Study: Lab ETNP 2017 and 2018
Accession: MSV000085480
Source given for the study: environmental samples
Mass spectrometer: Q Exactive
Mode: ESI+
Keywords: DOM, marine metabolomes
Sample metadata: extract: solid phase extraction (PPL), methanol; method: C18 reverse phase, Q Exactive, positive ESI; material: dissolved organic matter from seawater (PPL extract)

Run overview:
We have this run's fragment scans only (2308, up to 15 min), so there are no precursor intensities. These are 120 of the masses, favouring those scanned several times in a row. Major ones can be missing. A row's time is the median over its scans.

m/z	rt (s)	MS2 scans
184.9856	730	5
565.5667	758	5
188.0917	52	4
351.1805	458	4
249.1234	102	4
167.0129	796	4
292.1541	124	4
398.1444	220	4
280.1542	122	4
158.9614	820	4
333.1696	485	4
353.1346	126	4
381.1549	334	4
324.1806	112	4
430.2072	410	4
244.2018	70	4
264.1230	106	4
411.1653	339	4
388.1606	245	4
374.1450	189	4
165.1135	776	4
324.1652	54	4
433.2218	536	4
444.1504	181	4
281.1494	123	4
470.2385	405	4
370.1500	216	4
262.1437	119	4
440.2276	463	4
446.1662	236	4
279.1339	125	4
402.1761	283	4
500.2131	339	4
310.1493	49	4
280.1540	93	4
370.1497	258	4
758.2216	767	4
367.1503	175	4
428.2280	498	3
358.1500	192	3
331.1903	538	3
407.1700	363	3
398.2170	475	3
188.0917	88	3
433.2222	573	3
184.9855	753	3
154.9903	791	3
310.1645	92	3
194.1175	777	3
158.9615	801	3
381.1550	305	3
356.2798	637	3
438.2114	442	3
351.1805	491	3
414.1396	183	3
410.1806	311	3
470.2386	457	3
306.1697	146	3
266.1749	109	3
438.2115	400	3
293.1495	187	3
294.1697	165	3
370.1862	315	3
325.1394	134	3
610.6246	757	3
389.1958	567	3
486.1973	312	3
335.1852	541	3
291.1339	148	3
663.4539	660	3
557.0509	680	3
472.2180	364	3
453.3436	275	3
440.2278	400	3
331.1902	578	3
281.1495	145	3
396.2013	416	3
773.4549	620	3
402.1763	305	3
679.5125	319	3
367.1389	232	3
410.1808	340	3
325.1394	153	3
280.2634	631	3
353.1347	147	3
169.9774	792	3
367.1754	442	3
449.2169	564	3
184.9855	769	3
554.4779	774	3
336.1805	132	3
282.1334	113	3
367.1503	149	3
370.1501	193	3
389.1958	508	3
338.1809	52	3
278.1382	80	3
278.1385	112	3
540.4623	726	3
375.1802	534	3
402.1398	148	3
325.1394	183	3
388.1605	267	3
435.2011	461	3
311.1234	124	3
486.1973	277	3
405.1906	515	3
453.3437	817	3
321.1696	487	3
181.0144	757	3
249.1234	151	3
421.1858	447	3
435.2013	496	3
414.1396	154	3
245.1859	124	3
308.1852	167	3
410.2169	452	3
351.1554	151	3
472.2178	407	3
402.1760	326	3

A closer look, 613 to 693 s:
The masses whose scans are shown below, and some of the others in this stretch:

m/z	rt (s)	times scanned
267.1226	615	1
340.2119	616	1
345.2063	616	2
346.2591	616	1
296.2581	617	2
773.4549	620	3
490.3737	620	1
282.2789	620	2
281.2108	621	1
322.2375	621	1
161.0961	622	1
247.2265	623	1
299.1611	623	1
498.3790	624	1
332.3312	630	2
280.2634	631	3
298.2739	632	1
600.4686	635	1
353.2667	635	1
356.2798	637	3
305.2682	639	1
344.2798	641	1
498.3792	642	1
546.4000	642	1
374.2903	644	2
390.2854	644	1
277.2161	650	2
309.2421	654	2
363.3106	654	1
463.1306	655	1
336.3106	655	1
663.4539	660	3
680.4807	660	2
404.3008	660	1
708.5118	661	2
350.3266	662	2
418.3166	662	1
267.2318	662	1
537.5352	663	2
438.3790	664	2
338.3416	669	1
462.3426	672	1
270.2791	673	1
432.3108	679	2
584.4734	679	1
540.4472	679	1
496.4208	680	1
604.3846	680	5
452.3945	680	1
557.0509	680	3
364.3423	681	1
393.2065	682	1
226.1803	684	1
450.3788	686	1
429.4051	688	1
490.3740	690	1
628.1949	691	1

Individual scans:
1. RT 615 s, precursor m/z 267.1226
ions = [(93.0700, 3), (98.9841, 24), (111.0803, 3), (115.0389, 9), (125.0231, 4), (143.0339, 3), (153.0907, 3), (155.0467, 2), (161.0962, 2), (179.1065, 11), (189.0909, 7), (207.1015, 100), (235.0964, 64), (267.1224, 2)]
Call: Ion C14H19O5+, likely [M+H]+ of C14H18O5; structure open.
Fragment ions: 115.0389 C5H7O3+; 125.0231 C6H5O3+; 179.1065 C11H15O2+ loss of C3H4O3; 189.0909 C12H13O2+ loss of C2H6O3; 207.1015 C12H15O3+ loss of C2H4O2; 235.0964 C13H15O4+ loss of CH4O; 267.1224 C14H19O5+ (precursor)

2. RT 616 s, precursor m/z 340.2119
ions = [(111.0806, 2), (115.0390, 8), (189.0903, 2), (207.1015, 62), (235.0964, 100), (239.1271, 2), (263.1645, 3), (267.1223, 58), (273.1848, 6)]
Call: Best ion formula, uncertain: C18H30NO5+.
Fragment ions: 115.0390 C5H7O3+; 207.1015 C12H15O3+; 267.1223 C14H19O5+ loss of C4H11N

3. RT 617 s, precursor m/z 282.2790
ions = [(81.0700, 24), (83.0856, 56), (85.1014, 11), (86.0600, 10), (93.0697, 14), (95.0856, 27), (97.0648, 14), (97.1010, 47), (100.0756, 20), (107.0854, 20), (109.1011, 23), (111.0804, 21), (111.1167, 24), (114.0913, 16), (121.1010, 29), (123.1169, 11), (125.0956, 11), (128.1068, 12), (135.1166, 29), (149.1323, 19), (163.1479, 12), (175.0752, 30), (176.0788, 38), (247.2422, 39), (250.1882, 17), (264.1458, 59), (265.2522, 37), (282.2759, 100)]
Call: Mass differences fit NH3 to 265.2522, H2O + NH3 to 247.2422. Low-mass fragments fit 128.1068 C7H14NO+, 123.1169 C9H15+, 114.0913 C6H12NO+, 111.1167 C8H15+, 111.0804 C7H11O+, 109.1011 C8H13+, 100.0756 C5H10NO+, 97.1010 C7H13+, 97.0648 C6H9O+, 95.0856 C7H11+, 86.0600 C4H8NO+, 85.1014 C6H13+, 83.0856 C6H11+, 81.0700 C6H9+. Formula: undetermined. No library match.

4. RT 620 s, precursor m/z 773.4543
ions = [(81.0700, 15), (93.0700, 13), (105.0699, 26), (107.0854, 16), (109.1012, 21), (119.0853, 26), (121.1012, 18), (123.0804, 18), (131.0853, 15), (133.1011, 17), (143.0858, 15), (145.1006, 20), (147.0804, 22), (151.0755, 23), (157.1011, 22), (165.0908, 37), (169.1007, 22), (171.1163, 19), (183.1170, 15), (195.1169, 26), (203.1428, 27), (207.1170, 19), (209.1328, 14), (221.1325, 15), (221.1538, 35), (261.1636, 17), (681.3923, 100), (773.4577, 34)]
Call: Low-mass fragments fit 171.1163 C13H15+, 169.1007 C13H13+, 157.1011 C12H13+, 145.1006 C11H13+, 143.0858 C11H11+, 133.1011 C10H13+, 131.0853 C10H11+, 123.0804 C8H11O+, 121.1012 C9H13+, 119.0853 C9H11+, 109.1012 C8H13+, 107.0854 C8H11+, 105.0699 C8H9+, 93.0700 C7H9+, 81.0700 C6H9+. Formula: undetermined. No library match.

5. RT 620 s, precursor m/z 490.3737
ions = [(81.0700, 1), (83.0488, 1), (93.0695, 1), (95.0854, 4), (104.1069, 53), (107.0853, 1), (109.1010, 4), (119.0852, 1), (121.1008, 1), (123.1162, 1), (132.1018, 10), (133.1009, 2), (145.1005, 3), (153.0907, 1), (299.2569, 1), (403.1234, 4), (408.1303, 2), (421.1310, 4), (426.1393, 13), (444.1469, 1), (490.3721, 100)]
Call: [M+H]+ of C26H51NO7; a weak lead is LDGCC 16:0, CCCCCCCCCCCCCCCC(=O)OCC(O)COC(OCC[N+](C)(C)C)C(=O)[O-] or something close to it. This scan alone may not settle the call.
Fragment ions: 95.0854 C7H11+; 104.1069 C5H14NO+; 109.1010 C8H13+; 132.1018 C6H14NO2+; 145.1005 C11H13+; 490.3721 C26H52NO7+ (precursor)

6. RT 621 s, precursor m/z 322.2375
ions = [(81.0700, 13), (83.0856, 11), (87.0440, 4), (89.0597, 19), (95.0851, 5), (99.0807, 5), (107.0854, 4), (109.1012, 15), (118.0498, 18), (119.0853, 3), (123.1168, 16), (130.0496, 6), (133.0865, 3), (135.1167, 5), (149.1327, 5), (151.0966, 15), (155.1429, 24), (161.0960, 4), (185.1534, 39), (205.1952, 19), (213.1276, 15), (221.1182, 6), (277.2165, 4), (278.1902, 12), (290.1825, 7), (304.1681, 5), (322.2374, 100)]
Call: Best ion formula, uncertain: C19H32NO3+.
Ranked candidates for C19H31NO3 [M+H]+: CC(C)=CCCC(C)=CCCC(C)=CCNC(=O)CCC(=O)O: 0.23; CC(C)=CCCC(C)=CCCC(C)=CCNC(CC=O)C(=O)O (in silico): 0.03; something else: 0.74
Fragment ions: 81.0700 C6H9+; 83.0856 C6H11+; 87.0440 C4H7O2+; 95.0851 C7H11+; 99.0807 C6H11O+; 107.0854 C8H11+; 109.1012 C8H13+; 118.0498 C4H8NO3+; 119.0853 C9H11+; 123.1168 C9H15+; 130.0496 C5H8NO3+; 135.1167 C10H15+; 149.1327 C11H17+; 155.1429 C10H19O+; 161.0960 C11H13O+; 185.1534 C11H21O2+; 205.1952 C15H25+; 221.1182 C13H17O3+; 277.2165 C18H29O2+ loss of CH3NO; 322.2374 C19H32NO3+ (precursor)

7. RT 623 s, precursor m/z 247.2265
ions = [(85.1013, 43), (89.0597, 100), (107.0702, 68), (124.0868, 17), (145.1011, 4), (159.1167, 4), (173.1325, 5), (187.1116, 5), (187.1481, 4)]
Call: [M+H]+ of C14H30O3; a weak lead is 2-(2-decoxyethoxy)ethanol, CCCCCCCCCCOCCOCCO or something close to it.
Fragment ions: 85.1013 C6H13+; 107.0702 C4H11O3+

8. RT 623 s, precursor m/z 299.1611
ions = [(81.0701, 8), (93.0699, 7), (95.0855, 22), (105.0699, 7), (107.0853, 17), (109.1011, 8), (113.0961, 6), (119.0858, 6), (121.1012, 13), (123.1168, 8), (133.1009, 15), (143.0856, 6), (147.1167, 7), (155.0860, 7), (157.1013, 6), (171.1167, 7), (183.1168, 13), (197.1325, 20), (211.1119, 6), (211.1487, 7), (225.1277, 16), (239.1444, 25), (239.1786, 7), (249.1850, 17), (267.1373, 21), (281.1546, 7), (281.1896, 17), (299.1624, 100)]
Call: Composition C17H24NaO3+; not identified further. This ion alone may not settle the call.
Fragment ions: 81.0701 C6H9+; 93.0699 C7H9+; 95.0855 C7H11+; 105.0699 C8H9+; 107.0853 C8H11+; 109.1011 C8H13+; 113.0961 C7H13O+; 119.0858 C9H11+; 121.1012 C9H13+; 123.1168 C9H15+; 133.1009 C10H13+; 143.0856 C11H11+; 147.1167 C11H15+; 155.0860 C12H11+; 157.1013 C12H13+; 171.1167 C13H15+; 183.1168 C14H15+; 197.1325 C15H17+; 211.1119 C15H15O+; 211.1487 C16H19+; 225.1277 C16H17O+; 299.1624 C17H24NaO3+ (precursor)

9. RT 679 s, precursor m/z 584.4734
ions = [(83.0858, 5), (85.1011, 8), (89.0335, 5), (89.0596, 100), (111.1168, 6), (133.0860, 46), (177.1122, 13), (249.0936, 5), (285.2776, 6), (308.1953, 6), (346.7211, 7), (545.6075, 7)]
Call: [M+NH4]+ of C30H62O9; a weak lead is CCCCCCCCCCCCCCOCCOCCOCCOCCOCCOCCOCCOCCO or something close to it.
Fragment ions: 83.0858 C6H11+; 85.1011 C6H13+; 89.0596 C4H9O2+; 111.1168 C8H15+; 133.0860 C6H13O3+; 177.1122 C8H17O4+; 285.2776 C18H37O2+

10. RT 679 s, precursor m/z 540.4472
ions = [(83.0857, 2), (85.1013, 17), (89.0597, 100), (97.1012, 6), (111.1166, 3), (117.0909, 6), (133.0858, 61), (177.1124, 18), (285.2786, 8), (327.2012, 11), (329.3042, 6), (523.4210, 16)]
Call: [M+NH4]+ of C28H58O8; a weak lead is CCCCCCCCCCCCCCOCCOCCOCCOCCOCCOCCOCCO or something close to it.
Fragment ions: 85.1013 C6H13+; 97.1012 C7H13+; 117.0909 C6H13O2+; 285.2786 C18H37O2+; 327.2012 C14H31O8+; 523.4210 C28H59O8+ loss of NH3

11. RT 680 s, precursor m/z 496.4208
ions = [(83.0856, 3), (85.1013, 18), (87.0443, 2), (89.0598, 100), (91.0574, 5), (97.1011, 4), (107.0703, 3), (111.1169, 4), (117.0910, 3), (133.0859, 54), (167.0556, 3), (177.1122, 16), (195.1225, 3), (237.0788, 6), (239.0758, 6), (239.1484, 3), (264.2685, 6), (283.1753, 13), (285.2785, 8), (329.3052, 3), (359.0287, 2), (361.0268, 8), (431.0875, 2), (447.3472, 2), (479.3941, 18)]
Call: [M+NH4]+ of C26H54O7; a weak lead is 3,6,9,12,15,18-Hexaoxadotriacontan-1-ol, CCCCCCCCCCCCCCOCCOCCOCCOCCOCCOCCO or something close to it. Likely class: Organooxygen compounds.
Fragment ions: 85.1013 C6H13+; 97.1011 C7H13+; 264.2685 C18H34N+; 283.1753 C12H27O7+; 479.3941 C26H55O7+ loss of NH3

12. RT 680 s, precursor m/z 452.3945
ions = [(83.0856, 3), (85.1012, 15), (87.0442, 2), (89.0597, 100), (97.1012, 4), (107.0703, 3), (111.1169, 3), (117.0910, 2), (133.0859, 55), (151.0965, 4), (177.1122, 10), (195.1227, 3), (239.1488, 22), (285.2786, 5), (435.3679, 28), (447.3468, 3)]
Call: Likely CCCCCCCCCCCCCCOCCOCCOCCOCCOCCO or a close isomer (C24H50O6, [M+NH4]+).
Fragment ions: 85.1012 C6H13+; 97.1012 C7H13+; 151.0965 C6H15O4+; 239.1488 C10H23O6+; 435.3679 C24H51O6+ loss of NH3

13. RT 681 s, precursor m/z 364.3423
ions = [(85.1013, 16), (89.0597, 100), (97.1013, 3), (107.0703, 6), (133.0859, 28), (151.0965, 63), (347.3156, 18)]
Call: [M+NH4]+ of C20H42O4; a weak lead is 2-[2-(2-tetradecoxyethoxy)ethoxy]ethanol, CCCCCCCCCCCCCCOCCOCCOCCO or something close to it.
Fragment ions: 85.1013 C6H13+; 107.0703 C4H11O3+; 151.0965 C6H15O4+; 347.3156 C20H43O4+ loss of NH3

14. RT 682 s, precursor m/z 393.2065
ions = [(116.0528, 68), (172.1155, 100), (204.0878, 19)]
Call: Ion C18H37N2OS3+, likely [M+H]+ of C18H36N2OS3; structure open.
Ranked candidates for C18H36N2OS3 [M+H]+: CCCCN(CCCC)C(=O)SSC(=S)N(CCCC)CCCC (in silico): 0.10; CCCCN(CCCC)C(=S)S(=O)C(=S)N(CCCC)CCCC (in silico): 0.05; something else: 0.85
Fragment ions: 116.0528 C5H10NS+; 172.1155 C9H18NS+; 204.0878 C9H18NS2+

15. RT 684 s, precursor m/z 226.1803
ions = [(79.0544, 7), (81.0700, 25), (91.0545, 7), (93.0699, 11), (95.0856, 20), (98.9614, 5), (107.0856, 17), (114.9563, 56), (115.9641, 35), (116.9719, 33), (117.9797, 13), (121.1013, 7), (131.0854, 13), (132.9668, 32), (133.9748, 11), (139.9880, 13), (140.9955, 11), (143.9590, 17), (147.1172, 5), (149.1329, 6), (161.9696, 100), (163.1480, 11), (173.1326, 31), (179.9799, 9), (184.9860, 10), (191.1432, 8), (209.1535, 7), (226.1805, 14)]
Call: Best ion formula, uncertain: C13H24NO2+. This scan alone may not settle the call. Much of the strong signal is not assigned to this ion.

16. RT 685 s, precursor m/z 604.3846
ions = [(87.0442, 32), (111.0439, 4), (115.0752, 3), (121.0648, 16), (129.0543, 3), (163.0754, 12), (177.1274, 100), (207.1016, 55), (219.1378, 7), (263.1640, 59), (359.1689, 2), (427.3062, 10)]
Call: [M+NH4]+ of C34H50O8, probably Cc1cc(CCC(=O)OCCOCCOCCOC(=O)CCc2cc(C)c(O)c(C(C)(C)C)c2)cc(C(C)(C)C)c1O.
Ranked candidates for C34H50O8 [M+NH4]+: Cc1cc(CCC(=O)OCCOCCOCCOC(=O)CCc2cc(C)c(O)c(C(C)(C)C)c2)cc(C(C)(C)C)c1O: 0.84; something else: 0.16
Fragment ions: 87.0442 C4H7O2+; 111.0439 C6H7O2+; 121.0648 C8H9O+; 163.0754 C10H11O2+; 177.1274 C12H17O+ (*Cc1cc(C)c(O)c(C(C)(C)C)c1); 207.1016 C12H15O3+; 219.1378 C14H19O2+ (*C(=O)CCc1cc(C)c(O)c(C(C)(C)C)c1); 263.1640 C16H23O3+ (*CCOC(=O)CCc1cc(C)c(O)c(C(C)(C)C)c1); 427.3062 C24H43O6+

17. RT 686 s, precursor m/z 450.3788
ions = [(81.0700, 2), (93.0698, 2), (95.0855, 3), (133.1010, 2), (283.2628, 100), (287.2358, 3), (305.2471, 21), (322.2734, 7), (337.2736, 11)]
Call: Composition C24H52NO6+; not identified further. Much of the strong signal is not assigned to this ion.

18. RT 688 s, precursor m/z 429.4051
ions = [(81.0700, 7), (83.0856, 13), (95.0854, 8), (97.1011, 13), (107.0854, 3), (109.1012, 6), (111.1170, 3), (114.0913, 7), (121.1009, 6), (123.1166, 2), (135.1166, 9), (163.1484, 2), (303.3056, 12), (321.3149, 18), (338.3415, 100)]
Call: Composition C25H53N2O3+; not identified further. This scan alone may not settle the call.
Fragment ions: 81.0700 C6H9+; 83.0856 C6H11+; 95.0854 C7H11+; 97.1011 C7H13+; 109.1012 C8H13+; 114.0913 C6H12NO+; 121.1009 C9H13+; 135.1166 C10H15+; 303.3056 C22H39+; 321.3149 C22H41O+; 338.3415 C22H44NO+ loss of C3H9NO2

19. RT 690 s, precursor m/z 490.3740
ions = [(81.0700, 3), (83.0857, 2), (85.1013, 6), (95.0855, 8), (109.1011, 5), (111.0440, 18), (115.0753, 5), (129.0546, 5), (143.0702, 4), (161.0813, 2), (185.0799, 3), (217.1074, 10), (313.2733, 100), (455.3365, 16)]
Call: [M+NH4]+ of C26H48O7; a weak lead is CCCCCCCCCCCC(=O)OC(CO)COC(=O)CCCCCCCC(=O)OCC or something close to it.
Fragment ions: 85.1013 C6H13+; 95.0855 C7H11+; 109.1011 C8H13+; 111.0440 C6H7O2+; 115.0753 C6H11O2+; 129.0546 C6H9O3+; 143.0702 C7H11O3+; 217.1074 C10H17O5+; 313.2733 C19H37O3+; 455.3365 C26H47O6+ loss of H2O + NH3

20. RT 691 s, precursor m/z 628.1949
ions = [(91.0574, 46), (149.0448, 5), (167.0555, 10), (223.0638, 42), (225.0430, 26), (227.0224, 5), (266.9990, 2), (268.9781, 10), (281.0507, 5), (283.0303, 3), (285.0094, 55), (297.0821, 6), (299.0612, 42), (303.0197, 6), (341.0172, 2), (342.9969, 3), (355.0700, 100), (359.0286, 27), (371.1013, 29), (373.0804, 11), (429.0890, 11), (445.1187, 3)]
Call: Reads as siloxane background ion.

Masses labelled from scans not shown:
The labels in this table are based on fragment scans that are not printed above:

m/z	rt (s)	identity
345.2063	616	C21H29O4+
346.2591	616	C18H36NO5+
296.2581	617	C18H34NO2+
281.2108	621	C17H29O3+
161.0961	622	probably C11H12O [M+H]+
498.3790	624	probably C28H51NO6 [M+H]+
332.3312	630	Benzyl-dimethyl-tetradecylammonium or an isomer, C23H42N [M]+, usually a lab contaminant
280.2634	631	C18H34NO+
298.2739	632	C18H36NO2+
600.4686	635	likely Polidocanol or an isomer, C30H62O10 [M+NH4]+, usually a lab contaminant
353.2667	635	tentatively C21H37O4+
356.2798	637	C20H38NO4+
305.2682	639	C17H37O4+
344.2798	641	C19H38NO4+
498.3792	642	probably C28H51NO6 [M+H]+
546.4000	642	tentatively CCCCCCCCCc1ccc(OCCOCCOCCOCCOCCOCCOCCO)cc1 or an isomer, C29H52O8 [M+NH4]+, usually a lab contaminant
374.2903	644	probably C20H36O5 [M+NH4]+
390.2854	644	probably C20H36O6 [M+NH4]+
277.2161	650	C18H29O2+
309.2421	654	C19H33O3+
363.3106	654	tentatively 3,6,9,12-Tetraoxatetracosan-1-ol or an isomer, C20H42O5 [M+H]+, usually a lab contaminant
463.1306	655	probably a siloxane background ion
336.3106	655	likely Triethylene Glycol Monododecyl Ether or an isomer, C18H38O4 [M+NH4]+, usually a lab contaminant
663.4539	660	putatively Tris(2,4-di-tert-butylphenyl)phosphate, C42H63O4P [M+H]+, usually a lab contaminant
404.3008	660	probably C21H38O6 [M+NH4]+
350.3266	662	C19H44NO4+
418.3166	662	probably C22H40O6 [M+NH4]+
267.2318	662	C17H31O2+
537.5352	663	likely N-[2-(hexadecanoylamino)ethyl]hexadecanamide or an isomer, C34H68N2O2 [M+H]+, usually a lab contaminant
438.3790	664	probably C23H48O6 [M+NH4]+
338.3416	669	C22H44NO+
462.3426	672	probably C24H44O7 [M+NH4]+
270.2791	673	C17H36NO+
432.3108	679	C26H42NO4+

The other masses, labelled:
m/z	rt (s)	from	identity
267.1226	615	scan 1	probably C14H18O5 [M+H]+
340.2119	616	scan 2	tentatively C18H30NO5+
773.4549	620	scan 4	unassigned
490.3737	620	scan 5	tentatively LDGCC 16:0 or an isomer, C26H51NO7 [M+H]+
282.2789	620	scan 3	unassigned
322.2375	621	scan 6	tentatively C19H32NO3+
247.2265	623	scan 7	tentatively 2-(2-decoxyethoxy)ethanol or an isomer, C14H30O3 [M+H]+, usually a lab contaminant
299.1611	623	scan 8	probably C17H24NaO3+
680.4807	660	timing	probably [M+NH4]+ of the molecule that gives 663.4539 (putatively Tris(2,4-di-tert-butylphenyl)phosphate), usually a lab contaminant
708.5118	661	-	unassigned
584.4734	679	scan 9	tentatively CCCCCCCCCCCCCCOCCOCCOCCOCCOCCOCCOCCOCCO or an isomer, C30H62O9 [M+NH4]+, usually a lab contaminant
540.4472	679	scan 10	tentatively CCCCCCCCCCCCCCOCCOCCOCCOCCOCCOCCOCCO or an isomer, C28H58O8 [M+NH4]+, usually a lab contaminant
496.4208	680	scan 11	tentatively 3,6,9,12,15,18-Hexaoxadotriacontan-1-ol or an isomer, C26H54O7 [M+NH4]+, usually a lab contaminant
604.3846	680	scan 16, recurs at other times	likely Cc1cc(CCC(=O)OCCOCCOCCOC(=O)CCc2cc(C)c(O)c(C(C)(C)C)c2)cc(C(C)(C)C)c1O, C34H50O8 [M+NH4]+, usually a lab contaminant (perhaps background, or a peak's tail)
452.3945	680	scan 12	likely CCCCCCCCCCCCCCOCCOCCOCCOCCOCCO or an isomer, C24H50O6 [M+NH4]+, usually a lab contaminant
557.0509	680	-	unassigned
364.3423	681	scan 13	tentatively 2-[2-(2-tetradecoxyethoxy)ethoxy]ethanol or an isomer, C20H42O4 [M+NH4]+, usually a lab contaminant
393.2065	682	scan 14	probably C18H36N2OS3 [M+H]+
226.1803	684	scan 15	tentatively C13H24NO2+ (the spectrum may be mixed)
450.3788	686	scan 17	probably C24H52NO6+ (the spectrum may be mixed)
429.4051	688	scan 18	probably C25H53N2O3+
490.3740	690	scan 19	tentatively CCCCCCCCCCCC(=O)OC(CO)COC(=O)CCCCCCCC(=O)OCC or an isomer, C26H48O7 [M+NH4]+
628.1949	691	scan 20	probably a siloxane background ion

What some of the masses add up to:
- At 660 s, 2 masses probably come from one molecule, putatively Tris(2,4-di-tert-butylphenyl)phosphate (C42H63O4P), usually a lab contaminant: 663.4539 [M+H]+ and 680.4807 [M+NH4]+.